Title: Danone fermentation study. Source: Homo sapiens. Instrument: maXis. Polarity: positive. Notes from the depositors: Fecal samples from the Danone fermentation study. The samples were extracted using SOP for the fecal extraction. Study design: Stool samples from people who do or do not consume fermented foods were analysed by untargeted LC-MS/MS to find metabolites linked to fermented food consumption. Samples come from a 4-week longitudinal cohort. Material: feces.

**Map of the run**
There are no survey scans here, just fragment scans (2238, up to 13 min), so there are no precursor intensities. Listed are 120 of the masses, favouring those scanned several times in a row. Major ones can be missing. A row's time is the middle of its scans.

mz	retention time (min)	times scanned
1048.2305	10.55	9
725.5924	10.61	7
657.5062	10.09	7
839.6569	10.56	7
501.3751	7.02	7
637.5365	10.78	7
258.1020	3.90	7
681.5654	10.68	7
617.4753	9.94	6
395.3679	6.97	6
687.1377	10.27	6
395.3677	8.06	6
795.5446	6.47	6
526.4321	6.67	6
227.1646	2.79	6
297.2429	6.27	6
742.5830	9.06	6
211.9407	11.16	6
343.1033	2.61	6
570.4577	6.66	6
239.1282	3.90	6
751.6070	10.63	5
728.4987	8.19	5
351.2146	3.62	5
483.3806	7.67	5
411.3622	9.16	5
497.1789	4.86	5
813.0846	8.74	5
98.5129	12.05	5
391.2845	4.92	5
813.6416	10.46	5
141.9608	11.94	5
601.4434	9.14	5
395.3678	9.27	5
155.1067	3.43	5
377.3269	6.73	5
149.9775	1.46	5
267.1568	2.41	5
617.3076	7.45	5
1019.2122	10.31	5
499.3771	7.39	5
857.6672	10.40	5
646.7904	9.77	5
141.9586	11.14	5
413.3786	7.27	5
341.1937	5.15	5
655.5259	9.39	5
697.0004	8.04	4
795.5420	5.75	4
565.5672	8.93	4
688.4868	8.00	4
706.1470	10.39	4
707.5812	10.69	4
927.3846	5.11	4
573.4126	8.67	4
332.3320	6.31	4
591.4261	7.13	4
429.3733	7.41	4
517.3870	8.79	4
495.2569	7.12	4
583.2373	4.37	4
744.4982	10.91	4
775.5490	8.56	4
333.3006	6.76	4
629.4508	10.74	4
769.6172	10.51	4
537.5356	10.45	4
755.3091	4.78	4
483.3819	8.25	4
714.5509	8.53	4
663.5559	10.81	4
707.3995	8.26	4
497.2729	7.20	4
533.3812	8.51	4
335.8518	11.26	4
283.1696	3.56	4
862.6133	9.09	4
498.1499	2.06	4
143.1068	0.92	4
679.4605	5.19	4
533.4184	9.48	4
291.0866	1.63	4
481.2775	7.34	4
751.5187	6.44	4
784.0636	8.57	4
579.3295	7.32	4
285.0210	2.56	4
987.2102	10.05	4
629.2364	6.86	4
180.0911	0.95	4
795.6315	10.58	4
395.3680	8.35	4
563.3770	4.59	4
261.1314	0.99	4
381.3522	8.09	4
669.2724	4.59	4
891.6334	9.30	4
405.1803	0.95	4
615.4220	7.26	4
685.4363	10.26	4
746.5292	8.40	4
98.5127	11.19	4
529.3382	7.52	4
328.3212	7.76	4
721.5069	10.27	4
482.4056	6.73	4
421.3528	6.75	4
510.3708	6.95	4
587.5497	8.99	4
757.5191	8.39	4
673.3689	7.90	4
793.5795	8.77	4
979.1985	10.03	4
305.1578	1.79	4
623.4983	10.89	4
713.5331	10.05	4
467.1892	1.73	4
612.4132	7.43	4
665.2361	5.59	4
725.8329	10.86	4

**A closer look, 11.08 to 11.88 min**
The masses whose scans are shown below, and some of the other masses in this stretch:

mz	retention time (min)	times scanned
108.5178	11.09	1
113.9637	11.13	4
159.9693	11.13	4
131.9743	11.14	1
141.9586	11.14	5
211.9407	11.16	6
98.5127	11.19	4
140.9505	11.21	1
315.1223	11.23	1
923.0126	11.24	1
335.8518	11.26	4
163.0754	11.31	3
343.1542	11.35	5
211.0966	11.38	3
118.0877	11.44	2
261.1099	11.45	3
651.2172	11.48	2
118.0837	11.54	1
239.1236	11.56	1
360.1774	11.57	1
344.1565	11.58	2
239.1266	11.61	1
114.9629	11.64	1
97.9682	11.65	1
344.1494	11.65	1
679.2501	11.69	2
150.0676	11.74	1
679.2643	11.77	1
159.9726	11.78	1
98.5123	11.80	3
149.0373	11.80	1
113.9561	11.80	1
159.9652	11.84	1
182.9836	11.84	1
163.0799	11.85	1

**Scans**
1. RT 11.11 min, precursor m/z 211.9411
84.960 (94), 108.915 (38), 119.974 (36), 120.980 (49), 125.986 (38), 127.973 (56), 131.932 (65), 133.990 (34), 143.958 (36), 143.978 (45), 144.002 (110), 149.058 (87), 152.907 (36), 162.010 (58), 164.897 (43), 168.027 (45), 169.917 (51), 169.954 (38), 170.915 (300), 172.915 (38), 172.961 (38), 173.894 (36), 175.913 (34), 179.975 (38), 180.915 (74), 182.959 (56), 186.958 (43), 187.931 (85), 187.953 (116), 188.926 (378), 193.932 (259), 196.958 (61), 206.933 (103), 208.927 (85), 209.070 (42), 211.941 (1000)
Ion formula probably C3H3NO6PS+. This scan alone may not settle the call.

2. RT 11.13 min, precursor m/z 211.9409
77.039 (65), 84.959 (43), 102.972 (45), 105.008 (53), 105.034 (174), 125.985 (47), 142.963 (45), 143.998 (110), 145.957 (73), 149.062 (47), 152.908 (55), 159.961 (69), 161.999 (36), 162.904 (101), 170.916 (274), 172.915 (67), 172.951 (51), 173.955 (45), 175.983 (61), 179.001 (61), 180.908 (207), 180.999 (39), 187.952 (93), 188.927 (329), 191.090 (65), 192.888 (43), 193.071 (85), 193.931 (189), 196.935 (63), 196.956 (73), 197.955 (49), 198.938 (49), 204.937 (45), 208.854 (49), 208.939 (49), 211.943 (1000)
Likely inorganic or metal-containing ion. Confidence 0.65.

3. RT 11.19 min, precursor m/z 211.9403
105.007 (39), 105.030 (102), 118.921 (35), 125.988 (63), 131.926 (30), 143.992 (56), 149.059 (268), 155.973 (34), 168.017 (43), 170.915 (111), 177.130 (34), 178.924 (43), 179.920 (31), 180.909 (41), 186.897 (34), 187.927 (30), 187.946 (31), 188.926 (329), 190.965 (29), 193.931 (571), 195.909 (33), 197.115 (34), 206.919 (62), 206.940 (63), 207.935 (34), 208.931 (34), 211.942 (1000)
Likely inorganic or metal-containing ion. Confidence 0.65.

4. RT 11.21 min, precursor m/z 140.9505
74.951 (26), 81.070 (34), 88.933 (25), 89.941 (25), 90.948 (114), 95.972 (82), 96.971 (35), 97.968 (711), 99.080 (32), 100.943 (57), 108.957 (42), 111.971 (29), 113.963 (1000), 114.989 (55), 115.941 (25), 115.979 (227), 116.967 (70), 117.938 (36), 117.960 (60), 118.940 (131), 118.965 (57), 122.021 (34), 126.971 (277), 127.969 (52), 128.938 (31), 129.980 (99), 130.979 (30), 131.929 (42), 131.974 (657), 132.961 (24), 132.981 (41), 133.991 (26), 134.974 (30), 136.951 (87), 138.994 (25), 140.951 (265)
Likely inorganic or metal-containing ion. Confidence 0.80.

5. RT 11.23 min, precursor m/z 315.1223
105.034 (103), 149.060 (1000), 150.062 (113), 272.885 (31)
Likely Diethylene glycol dibenzoate, O=C(OCCOCCOC(=O)c1ccccc1)c1ccccc1 (C18H18O5, [M+H]+). This scan alone may not settle the call. Confidence 0.83.
Possible structures for C18H18O5 [M+H]+ (probability): Diethylene glycol dibenzoate, O=C(OCCOCCOC(=O)c1ccccc1)c1ccccc1: 0.83; other: 0.17
Annotated peaks: 105.034 C7H5O+ benzoyl; 149.060 C9H9O2+ (*CCOC(=O)c1ccccc1)

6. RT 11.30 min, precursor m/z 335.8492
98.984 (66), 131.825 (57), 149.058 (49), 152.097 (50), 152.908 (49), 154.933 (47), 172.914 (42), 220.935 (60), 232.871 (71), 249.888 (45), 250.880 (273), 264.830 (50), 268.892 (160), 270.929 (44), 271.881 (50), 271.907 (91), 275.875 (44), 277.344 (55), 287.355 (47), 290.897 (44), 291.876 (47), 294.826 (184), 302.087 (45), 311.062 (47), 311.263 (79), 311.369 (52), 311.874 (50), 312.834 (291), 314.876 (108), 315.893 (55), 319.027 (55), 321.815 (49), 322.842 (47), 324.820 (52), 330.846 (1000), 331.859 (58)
Likely inorganic or metal-containing ion. Confidence 0.65.

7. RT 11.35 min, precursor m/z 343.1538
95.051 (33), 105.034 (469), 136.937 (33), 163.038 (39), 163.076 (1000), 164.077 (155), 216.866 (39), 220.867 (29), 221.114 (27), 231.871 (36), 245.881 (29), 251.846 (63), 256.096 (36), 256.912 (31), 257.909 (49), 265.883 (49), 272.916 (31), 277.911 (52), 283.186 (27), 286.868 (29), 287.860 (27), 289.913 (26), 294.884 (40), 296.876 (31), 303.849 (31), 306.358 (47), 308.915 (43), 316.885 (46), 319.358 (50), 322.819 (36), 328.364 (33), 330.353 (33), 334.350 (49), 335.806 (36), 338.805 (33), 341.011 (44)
Likely Di(propylene glycol) dibenzoate, CC(COCC(C)OC(=O)c1ccccc1)OC(=O)c1ccccc1 or a close isomer (C20H22O5, [M+H]+). This scan alone may not settle the call. Confidence 0.70.
Possible structures for C20H22O5 [M+H]+ (probability): Di(propylene glycol) dibenzoate, CC(COCC(C)OC(=O)c1ccccc1)OC(=O)c1ccccc1: 0.47; 2-(2-benzoyloxypropoxy)propyl benzoate, CC(COC(=O)c1ccccc1)OCC(C)OC(=O)c1ccccc1: 0.07; 3-(3-benzoyloxypropoxy)propyl benzoate, O=C(OCCCOCCCOC(=O)c1ccccc1)c1ccccc1: 0.05; other: 0.41
Annotated peaks: 105.034 C7H5O+; 163.076 C10H11O2+

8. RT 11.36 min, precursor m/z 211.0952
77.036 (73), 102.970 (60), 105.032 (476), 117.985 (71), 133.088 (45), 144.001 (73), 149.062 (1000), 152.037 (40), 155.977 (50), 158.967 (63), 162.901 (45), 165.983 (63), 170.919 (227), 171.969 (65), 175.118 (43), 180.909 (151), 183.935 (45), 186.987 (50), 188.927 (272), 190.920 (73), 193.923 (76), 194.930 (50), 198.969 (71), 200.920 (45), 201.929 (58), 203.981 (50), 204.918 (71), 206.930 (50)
Ion formula probably C11H15O4+. This scan alone may not settle the call. Much of the strong signal is not assigned to this ion.

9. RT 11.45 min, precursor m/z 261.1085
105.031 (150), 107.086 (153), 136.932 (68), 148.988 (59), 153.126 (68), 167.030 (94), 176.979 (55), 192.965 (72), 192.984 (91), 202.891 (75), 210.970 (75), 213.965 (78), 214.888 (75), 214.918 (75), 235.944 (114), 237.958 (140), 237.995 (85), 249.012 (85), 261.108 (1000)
Ion formula probably C13H18NaO4+. Another ion of the same compound would help confirm this.

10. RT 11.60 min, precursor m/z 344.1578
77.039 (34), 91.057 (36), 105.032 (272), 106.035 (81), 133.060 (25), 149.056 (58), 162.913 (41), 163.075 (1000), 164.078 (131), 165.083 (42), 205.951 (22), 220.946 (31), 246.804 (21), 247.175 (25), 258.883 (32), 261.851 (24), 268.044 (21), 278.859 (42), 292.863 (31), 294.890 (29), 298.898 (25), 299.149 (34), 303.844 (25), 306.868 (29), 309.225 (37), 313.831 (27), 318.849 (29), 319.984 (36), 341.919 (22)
Tentatively Di(propylene glycol) dibenzoate, CC(COCC(C)OC(=O)c1ccccc1)OC(=O)c1ccccc1 or a related isomer (C20H22O5, [M+H]+). The selected precursor is its M+1 isotope peak. Confidence 0.60.

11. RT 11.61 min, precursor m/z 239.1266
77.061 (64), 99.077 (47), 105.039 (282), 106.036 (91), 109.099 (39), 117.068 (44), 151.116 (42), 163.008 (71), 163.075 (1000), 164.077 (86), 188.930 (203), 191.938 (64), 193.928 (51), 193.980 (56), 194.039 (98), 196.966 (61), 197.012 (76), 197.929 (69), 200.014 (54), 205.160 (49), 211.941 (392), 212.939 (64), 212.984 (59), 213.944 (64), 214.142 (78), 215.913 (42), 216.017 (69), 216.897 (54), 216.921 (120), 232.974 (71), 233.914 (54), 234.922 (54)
Likely formula C13H18O4 ([M+H]+, ion C13H19O4+). This scan alone may not settle the call. Confidence 0.74.
Possible structures for C13H18O4 [M+H]+ (probability): 1-(2-hydroxypropoxy)propan-2-yl benzoate, CC(O)COCC(C)OC(=O)c1ccccc1: 0.07; 1-(1-hydroxypropan-2-yloxy)propan-2-yl benzoate, CC(CO)OCC(C)OC(=O)c1ccccc1: 0.04; other: 0.89
Annotated peaks: 77.061 C3H9O2+; 163.075 C10H11O2+ (loss of C3H8O2)

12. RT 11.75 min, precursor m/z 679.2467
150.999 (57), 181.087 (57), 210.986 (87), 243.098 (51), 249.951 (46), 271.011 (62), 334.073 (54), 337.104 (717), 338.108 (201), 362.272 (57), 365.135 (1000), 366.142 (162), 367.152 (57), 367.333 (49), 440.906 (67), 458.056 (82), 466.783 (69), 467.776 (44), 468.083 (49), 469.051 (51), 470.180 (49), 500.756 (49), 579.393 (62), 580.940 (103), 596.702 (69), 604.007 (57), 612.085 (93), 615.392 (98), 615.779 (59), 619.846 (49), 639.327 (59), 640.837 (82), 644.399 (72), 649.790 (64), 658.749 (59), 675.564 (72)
Ion formula probably C35H35N8O5S+. This scan alone may not settle the call. Confidence 0.73.
Possible structures for C35H34N8O5S [M+H]+ (probability): [C-]#[N+]C(=Cc1cc2c(s1)-c1ccc(N(C)CCOC(=O)NCc3ccc(COc4nc(N)nc5nc[nH]c45)cc3)cc1C2(C)C)C(=O)OC: 0.19; COC(=O)C(C#N)=Cc1cc2c(s1)-c1ccc(N(C)CCOC(=O)NCc3ccc(COc4nc(N)nc5nc[nH]c45)cc3)cc1C2(C)C: 0.09; other: 0.72

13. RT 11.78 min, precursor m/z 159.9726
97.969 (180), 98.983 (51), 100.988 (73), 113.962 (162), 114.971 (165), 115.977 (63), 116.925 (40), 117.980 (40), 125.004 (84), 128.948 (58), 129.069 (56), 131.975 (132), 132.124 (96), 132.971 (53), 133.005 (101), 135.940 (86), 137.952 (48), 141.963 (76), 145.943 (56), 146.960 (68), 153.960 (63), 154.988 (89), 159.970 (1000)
Likely inorganic or metal-containing ion. Confidence 0.65.

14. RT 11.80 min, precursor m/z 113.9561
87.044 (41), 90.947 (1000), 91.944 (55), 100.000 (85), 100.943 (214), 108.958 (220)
Likely inorganic or metal-containing ion. This scan alone may not settle the call. Confidence 0.72.

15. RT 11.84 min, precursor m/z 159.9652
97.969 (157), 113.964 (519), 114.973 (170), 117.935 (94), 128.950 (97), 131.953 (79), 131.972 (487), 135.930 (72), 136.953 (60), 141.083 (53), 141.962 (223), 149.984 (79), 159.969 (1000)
Likely inorganic or metal-containing ion. Confidence 0.80.

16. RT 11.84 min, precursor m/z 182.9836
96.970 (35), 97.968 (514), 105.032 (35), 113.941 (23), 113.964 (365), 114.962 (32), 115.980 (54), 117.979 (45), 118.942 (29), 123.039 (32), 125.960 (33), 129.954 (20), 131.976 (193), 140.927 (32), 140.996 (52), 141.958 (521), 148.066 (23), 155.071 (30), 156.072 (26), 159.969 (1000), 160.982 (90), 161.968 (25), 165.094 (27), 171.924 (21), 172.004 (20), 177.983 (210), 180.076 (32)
Likely inorganic or metal-containing ion. Confidence 0.80.

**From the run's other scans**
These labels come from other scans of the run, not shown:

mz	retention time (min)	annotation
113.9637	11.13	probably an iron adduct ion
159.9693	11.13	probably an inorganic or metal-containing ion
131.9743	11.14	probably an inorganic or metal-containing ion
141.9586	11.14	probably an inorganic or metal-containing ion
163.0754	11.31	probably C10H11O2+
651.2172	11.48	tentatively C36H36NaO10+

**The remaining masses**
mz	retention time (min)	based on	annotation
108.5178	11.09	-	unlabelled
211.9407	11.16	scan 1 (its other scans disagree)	tentatively C3H3NO6PS+
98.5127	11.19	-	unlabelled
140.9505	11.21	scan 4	probably an inorganic or metal-containing ion
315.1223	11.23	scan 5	likely Diethylene glycol dibenzoate, C18H18O5 [M+H]+, usually a lab contaminant
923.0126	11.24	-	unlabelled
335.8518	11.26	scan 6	probably an inorganic or metal-containing ion
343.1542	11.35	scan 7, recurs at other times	likely Di(propylene glycol) dibenzoate or an isomer, C20H22O5 [M+H]+, usually a lab contaminant (perhaps background, or a peak's tail)
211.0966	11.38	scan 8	tentatively C11H15O4+ (the spectrum may be mixed)
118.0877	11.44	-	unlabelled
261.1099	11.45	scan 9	tentatively C13H18NaO4+
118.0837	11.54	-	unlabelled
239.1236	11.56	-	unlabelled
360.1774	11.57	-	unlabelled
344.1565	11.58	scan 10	perhaps an isotope peak of C20H23O5+
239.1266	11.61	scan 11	probably C13H18O4 [M+H]+
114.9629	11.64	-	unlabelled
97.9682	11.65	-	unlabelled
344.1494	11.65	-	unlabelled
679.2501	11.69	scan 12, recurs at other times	tentatively C35H35N8O5S+ (perhaps background, or a peak's tail)
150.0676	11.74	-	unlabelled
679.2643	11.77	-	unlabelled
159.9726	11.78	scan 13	probably an inorganic or metal-containing ion
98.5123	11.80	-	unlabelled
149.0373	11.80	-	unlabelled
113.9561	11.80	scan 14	probably an inorganic or metal-containing ion
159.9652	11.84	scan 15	probably an inorganic or metal-containing ion
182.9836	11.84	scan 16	probably an inorganic or metal-containing ion
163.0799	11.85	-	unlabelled